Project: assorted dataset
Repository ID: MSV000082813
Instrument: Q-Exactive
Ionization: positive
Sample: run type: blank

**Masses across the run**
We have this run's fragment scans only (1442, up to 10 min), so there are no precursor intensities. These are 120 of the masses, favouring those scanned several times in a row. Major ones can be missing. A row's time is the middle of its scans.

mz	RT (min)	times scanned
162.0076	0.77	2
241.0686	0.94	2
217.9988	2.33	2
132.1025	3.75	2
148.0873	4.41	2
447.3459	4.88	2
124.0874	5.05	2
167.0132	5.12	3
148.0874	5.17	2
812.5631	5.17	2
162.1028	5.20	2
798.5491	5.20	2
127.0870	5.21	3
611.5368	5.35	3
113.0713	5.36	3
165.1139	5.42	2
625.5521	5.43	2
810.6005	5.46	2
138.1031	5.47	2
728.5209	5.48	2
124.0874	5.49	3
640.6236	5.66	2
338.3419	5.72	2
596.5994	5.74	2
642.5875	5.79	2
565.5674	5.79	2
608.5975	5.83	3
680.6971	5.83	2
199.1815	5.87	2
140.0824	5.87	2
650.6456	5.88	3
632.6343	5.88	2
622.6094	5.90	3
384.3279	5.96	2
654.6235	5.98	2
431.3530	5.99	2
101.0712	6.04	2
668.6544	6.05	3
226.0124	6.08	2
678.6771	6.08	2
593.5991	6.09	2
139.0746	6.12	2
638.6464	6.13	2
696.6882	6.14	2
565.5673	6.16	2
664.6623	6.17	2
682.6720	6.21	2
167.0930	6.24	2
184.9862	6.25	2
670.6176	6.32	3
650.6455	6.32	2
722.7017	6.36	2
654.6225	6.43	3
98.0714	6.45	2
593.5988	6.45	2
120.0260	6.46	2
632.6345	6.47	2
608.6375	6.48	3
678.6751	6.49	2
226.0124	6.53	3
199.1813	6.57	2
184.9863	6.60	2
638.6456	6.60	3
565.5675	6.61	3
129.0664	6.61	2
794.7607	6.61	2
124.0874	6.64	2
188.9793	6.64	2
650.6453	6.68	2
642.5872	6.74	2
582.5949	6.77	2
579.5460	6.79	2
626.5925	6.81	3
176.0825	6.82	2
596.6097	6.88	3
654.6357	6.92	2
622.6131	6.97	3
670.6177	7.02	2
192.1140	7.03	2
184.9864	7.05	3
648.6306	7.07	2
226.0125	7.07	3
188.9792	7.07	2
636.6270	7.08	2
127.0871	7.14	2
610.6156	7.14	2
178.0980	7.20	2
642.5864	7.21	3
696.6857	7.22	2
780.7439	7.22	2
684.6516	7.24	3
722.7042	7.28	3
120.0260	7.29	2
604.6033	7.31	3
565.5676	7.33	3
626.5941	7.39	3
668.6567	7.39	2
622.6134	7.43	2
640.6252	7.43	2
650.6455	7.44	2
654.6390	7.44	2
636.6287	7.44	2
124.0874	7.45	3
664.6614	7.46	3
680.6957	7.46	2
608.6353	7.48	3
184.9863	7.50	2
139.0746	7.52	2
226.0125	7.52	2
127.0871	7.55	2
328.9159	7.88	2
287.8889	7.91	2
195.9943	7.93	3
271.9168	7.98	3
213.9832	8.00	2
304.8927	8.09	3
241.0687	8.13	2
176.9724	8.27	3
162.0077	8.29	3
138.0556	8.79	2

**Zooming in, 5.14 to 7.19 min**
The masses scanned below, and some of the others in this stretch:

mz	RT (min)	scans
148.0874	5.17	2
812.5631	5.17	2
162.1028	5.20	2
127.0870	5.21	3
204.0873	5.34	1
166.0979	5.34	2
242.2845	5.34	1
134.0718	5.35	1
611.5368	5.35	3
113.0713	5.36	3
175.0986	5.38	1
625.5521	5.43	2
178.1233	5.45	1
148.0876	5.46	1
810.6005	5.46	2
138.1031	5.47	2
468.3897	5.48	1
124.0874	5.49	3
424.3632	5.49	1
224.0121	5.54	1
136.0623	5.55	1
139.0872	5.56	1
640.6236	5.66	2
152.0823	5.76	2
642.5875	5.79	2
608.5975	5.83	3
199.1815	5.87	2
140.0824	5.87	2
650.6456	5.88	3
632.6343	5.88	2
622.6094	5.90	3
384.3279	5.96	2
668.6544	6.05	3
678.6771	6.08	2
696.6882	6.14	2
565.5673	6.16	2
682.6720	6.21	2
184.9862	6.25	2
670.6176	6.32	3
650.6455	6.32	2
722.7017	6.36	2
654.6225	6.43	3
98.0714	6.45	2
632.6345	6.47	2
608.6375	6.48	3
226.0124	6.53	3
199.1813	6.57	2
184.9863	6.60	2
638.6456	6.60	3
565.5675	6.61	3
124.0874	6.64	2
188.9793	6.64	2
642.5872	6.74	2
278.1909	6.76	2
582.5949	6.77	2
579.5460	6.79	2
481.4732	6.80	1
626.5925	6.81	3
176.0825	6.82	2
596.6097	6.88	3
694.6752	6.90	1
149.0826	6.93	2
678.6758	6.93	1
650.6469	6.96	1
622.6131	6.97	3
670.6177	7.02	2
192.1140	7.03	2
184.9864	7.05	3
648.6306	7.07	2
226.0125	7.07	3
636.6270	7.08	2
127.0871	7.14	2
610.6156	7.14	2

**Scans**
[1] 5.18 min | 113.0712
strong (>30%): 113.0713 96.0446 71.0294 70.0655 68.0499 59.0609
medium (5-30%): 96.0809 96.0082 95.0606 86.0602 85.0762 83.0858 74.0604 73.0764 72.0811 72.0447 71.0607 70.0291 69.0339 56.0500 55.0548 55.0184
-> Fragment formulas: 96.0446 C5H6NO+, 70.0655 C4H8N+, 68.0499 C4H6N+, 59.0609 C2H7N2+. The ion is C5H9N2O+.

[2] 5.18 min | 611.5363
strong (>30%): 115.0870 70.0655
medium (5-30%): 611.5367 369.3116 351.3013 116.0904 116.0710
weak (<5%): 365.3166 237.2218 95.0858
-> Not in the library, but it fragments like a known compound (CCCCCCCCCCCCCCC(=O)OC(CCCCCCC)CCCCCCC(=O)NC(CCCN)C(=O)O) offset by +14.0157 = +CH2. (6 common, 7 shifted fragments) Likely C36H70N2O5, observed as [M+H]+. Suggests one more CH2 (methylated form or homolog). The link is tentative.

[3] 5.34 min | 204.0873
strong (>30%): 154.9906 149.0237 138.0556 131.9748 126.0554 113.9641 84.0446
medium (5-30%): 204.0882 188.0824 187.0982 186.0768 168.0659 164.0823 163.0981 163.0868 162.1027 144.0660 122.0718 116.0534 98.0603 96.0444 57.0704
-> The ion is C8H14NO5+. This scan alone may not settle the call.

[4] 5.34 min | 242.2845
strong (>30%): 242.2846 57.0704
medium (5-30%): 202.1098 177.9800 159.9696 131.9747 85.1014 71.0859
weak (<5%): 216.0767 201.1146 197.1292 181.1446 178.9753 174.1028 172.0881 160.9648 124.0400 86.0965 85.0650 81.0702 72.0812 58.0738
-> The ion is C16H36N+. Class: Organonitrogen compounds. This scan alone may not settle the call.

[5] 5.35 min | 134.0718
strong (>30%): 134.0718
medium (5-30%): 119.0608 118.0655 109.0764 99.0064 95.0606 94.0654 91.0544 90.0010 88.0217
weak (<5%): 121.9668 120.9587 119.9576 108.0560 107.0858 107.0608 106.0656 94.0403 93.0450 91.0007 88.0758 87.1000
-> Tentative composition C7H8N3+.

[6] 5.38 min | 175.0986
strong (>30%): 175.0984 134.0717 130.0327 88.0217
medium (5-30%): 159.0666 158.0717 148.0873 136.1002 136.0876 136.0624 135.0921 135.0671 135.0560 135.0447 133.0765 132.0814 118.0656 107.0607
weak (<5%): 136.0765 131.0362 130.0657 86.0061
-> Tentative composition C9H11N4+. This spectrum alone may not be enough to confirm it.

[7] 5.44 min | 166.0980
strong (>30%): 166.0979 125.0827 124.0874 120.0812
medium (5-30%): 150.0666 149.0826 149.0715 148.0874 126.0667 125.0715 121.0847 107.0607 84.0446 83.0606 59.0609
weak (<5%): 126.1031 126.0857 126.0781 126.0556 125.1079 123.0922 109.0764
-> Likely formula C8H11N3O ([M+H]+, ion C8H12N3O+).
Candidates for C8H11N3O [M+H]+, with the chance of each:
N-(2,5-dimethylpyrimidin-4-yl)acetamide, CC(=O)Nc1nc(C)ncc1C (in silico), p=0.09
CC(=O)Nc1cnc(C)nc1C (in silico), p=0.04
CC(=O)Nc1nc(C)cnc1C (in silico), p=0.04
other, p=0.83

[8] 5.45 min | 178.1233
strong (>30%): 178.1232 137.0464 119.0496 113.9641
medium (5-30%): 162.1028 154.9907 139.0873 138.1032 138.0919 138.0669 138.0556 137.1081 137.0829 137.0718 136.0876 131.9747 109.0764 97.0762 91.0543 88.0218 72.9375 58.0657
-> Assigned product ions: 119.0496 C8H7O+, 91.0543 C7H7+, 58.0657 C3H8N+. Tentative composition C11H16NO+.

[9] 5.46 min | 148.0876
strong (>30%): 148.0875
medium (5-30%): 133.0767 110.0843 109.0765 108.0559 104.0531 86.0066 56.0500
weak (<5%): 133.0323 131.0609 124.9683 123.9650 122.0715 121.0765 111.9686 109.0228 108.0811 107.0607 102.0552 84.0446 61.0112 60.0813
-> Tentative composition C8H10N3+. Another ion of the same compound would help confirm this.

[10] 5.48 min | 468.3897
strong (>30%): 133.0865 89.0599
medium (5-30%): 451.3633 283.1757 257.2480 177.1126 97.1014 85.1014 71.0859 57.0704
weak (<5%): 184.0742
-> Tentatively Hexaethylene glycol monododecyl ether, CCCCCCCCCCCCOCCOCCOCCOCCOCCOCCO or a related isomer (C24H50O7, [M+NH4]+). Class: Organooxygen compounds.

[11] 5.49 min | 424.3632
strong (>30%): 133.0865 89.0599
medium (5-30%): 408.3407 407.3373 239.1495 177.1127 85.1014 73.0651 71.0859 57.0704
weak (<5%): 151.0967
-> Tentatively Laureth-5, CCCCCCCCCCCCOCCOCCOCCOCCOCCO or a related isomer (C22H46O6, [M+NH4]+). Class: Organooxygen compounds.

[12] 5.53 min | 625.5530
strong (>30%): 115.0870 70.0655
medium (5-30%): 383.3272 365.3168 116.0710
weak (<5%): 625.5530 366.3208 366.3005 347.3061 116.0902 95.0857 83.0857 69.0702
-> Tentatively CCCCCCCCCCCCCCCCCC(=O)OC(CCCCCC)CCCCCCC(=O)NC(CCCN)C(=O)O or a related isomer (C37H72N2O5, [M+H]+). Class: Carboxylic acids and derivatives.

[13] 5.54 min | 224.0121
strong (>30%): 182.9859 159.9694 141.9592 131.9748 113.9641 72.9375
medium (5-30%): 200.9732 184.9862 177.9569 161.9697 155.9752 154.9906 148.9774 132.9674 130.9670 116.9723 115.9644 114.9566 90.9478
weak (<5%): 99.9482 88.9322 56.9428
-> Likely inorganic or metal-containing ion.

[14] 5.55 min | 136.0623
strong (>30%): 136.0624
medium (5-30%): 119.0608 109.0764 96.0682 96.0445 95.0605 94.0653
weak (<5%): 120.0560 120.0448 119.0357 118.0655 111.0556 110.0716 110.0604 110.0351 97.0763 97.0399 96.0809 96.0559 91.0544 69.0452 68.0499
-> Tentative composition C5H6N5+.

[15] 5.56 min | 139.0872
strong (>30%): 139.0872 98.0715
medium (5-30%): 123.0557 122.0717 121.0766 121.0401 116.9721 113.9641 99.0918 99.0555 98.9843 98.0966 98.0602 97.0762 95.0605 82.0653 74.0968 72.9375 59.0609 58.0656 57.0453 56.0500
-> Assigned ions: 121.0766 C7H9N2+, 99.0555 C4H7N2O+, 98.0602 C5H8NO+. Tentative composition C7H11N2O+.

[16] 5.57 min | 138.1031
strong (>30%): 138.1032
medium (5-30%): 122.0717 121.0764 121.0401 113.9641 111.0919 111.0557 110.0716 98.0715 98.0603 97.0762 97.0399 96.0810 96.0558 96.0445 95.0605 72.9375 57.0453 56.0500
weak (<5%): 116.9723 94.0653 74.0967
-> The ion is C7H12N3+. Another ion of the same compound would help confirm this.

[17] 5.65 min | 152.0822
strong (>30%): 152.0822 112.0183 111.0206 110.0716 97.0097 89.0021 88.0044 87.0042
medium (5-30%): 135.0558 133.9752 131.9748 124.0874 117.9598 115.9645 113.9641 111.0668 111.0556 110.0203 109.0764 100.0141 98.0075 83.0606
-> Tentative composition C7H10N3O+. This spectrum alone may not be enough to confirm it. Some main peaks are unassigned, so the spectrum may be mixed.

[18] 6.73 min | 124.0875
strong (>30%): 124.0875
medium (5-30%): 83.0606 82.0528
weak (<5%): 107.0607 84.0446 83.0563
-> The ion is C6H10N3+.

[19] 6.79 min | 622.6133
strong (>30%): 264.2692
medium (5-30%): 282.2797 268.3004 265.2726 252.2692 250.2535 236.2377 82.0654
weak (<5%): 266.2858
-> Peaks explained: 282.2797 C18H36NO+, 268.3004 C18H38N+, 264.2692 C18H34N+, 250.2535 C17H32N+. ceramide; Cer 18:1;O2/22:0; C40H79NO3; [M+H]+. Double-bond positions are not determined.

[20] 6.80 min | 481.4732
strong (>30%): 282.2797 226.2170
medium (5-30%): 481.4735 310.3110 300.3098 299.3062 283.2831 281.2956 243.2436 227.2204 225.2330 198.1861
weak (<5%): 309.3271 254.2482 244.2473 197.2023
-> Likely formula C30H60N2O2 ([M+H]+, ion C30H61N2O2+).
Candidates for C30H60N2O2 [M+H]+, with the chance of each:
CCCCCCCCCCCCCCCC(=O)NCCNC(=O)CCCCCCCCCCC (in silico), p=0.18
other, p=0.82

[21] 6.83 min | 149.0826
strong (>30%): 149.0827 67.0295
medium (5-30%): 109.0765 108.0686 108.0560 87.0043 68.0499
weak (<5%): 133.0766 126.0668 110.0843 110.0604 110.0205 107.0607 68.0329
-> The ion is C7H9N4+.
Candidates for C7H8N4 [M+H]+, with the chance of each:
(2,6-dimethylpyrimidin-4-yl)cyanamide, Cc1cc(NC#N)nc(C)n1, p=0.07
5,7-dimethyl-[1,2,4]triazolo[1,5-a]pyrimidine, Cc1cc(C)n2ncnc2n1, p=0.03
other, p=0.90

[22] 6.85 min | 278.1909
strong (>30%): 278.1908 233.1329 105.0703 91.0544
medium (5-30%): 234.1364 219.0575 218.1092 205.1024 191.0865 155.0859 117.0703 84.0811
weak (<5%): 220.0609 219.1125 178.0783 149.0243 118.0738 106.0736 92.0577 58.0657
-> The ion is C20H24N+. Class: Dibenzocycloheptenes.

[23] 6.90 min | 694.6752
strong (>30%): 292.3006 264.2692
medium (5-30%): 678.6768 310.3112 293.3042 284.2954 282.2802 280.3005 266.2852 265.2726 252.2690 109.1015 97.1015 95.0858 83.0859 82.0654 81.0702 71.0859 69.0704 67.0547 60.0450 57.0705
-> Likely formula C44H87NO4 ([M+H]+, ion C44H88NO4+). Class: Sphingolipids.

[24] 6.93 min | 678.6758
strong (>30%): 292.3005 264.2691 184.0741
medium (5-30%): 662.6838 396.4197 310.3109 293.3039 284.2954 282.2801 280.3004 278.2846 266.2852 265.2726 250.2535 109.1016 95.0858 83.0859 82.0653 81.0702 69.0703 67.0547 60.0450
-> Fragments are those of a ceramide. Mass fits Cer 44:1;O2, C44H87NO3, as [M+H]+.

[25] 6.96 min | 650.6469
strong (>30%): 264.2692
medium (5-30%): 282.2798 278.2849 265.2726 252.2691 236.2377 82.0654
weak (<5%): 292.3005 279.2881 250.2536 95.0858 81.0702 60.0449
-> Peaks explained: 278.2849 C19H36N+, 264.2692 C18H34N+, 252.2691 C17H34N+. Lipid: Cer 18:1;O2/24:0 (C42H83NO3, [M+H]+).

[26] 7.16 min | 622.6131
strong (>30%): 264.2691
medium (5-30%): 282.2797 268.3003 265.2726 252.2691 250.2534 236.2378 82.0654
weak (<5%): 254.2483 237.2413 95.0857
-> Level 3: Cer 18:1;O2/22:0 | C40H79NO3 | [M+H]+. Double-bond positions are not determined.

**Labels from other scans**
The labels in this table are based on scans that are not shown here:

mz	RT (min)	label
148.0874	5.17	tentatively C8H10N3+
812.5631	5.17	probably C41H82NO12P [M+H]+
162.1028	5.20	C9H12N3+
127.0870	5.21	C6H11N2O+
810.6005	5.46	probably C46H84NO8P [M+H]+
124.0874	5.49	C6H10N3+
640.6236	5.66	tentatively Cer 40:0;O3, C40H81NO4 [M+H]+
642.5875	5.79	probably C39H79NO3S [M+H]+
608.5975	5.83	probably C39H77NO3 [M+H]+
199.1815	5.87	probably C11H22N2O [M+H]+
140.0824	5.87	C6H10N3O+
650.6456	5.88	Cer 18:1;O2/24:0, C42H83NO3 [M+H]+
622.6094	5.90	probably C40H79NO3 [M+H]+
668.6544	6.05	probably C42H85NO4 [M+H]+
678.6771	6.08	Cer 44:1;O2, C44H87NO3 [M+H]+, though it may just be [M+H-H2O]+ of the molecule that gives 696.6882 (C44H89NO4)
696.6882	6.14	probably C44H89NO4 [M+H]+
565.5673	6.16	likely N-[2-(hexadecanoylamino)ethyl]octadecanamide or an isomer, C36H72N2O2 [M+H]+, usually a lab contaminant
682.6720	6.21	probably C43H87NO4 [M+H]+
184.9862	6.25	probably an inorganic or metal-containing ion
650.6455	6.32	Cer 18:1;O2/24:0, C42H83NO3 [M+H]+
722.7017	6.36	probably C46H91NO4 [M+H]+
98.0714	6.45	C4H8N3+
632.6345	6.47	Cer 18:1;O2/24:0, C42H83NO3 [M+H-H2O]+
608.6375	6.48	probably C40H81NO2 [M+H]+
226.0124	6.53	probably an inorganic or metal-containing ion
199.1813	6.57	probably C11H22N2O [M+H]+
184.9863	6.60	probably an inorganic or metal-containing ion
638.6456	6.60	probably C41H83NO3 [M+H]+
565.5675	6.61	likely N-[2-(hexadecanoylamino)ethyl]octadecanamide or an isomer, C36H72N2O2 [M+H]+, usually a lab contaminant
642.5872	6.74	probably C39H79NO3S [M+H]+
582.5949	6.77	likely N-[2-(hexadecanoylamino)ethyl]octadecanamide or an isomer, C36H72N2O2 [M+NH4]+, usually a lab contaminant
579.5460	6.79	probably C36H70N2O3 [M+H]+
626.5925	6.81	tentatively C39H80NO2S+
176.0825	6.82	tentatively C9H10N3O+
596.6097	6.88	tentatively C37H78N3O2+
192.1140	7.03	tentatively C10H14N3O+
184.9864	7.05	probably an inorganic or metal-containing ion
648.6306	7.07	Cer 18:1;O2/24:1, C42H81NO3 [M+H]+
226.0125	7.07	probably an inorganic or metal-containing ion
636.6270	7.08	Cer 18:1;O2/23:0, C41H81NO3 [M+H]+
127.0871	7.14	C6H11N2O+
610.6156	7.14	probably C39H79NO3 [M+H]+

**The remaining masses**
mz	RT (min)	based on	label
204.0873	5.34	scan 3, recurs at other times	probably C8H14NO5+ (perhaps background, or a peak's tail)
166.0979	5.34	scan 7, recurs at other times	probably C8H11N3O [M+H]+ (perhaps background, or a peak's tail)
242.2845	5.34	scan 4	probably C16H36N+
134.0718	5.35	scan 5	tentatively C7H8N3+
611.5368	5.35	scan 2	probably C36H70N2O5 [M+H]+
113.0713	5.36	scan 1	C5H9N2O+
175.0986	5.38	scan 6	tentatively C9H11N4+
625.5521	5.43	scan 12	tentatively CCCCCCCCCCCCCCCCCC(=O)OC(CCCCCC)CCCCCCC(=O)NC(CCCN)C(=O)O or an isomer, C37H72N2O5 [M+H]+
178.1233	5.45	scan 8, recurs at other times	tentatively C11H16NO+ (perhaps background, or a peak's tail)
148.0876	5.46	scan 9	tentatively C8H10N3+
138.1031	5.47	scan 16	probably C7H12N3+
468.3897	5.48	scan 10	tentatively Hexaethylene glycol monododecyl ether or an isomer, C24H50O7 [M+NH4]+, usually a lab contaminant
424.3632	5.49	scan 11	tentatively Laureth-5 or an isomer, C22H46O6 [M+NH4]+, usually a lab contaminant
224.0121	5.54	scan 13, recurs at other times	probably an inorganic or metal-containing ion (perhaps background, or a peak's tail)
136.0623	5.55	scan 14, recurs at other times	tentatively C5H6N5+ (perhaps background, or a peak's tail)
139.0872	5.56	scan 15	tentatively C7H11N2O+
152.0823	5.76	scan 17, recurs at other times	tentatively C7H10N3O+ (the spectrum may be mixed) (perhaps background, or a peak's tail)
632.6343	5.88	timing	probably [M+H-H2O]+ of the molecule that gives 650.6456 (Cer 18:1;O2/24:0)
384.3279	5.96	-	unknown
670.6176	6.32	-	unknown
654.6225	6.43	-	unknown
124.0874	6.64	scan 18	C6H10N3+
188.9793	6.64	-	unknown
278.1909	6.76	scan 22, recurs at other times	C20H24N+ (perhaps background, or a peak's tail)
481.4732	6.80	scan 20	probably C30H60N2O2 [M+H]+
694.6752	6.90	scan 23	probably C44H87NO4 [M+H]+
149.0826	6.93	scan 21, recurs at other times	C7H9N4+ (perhaps background, or a peak's tail)
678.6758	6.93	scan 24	Cer 44:1;O2, C44H87NO3 [M+H]+
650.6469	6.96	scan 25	Cer 18:1;O2/24:0, C42H83NO3 [M+H]+
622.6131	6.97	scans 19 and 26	Cer 18:1;O2/22:0, C40H79NO3 [M+H]+
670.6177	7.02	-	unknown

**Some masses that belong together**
- At 5.88 min, 2 masses probably come from one molecule, Cer 18:1;O2/24:0 (C42H83NO3): 650.6456 [M+H]+ and 632.6343 [M+H-H2O]+.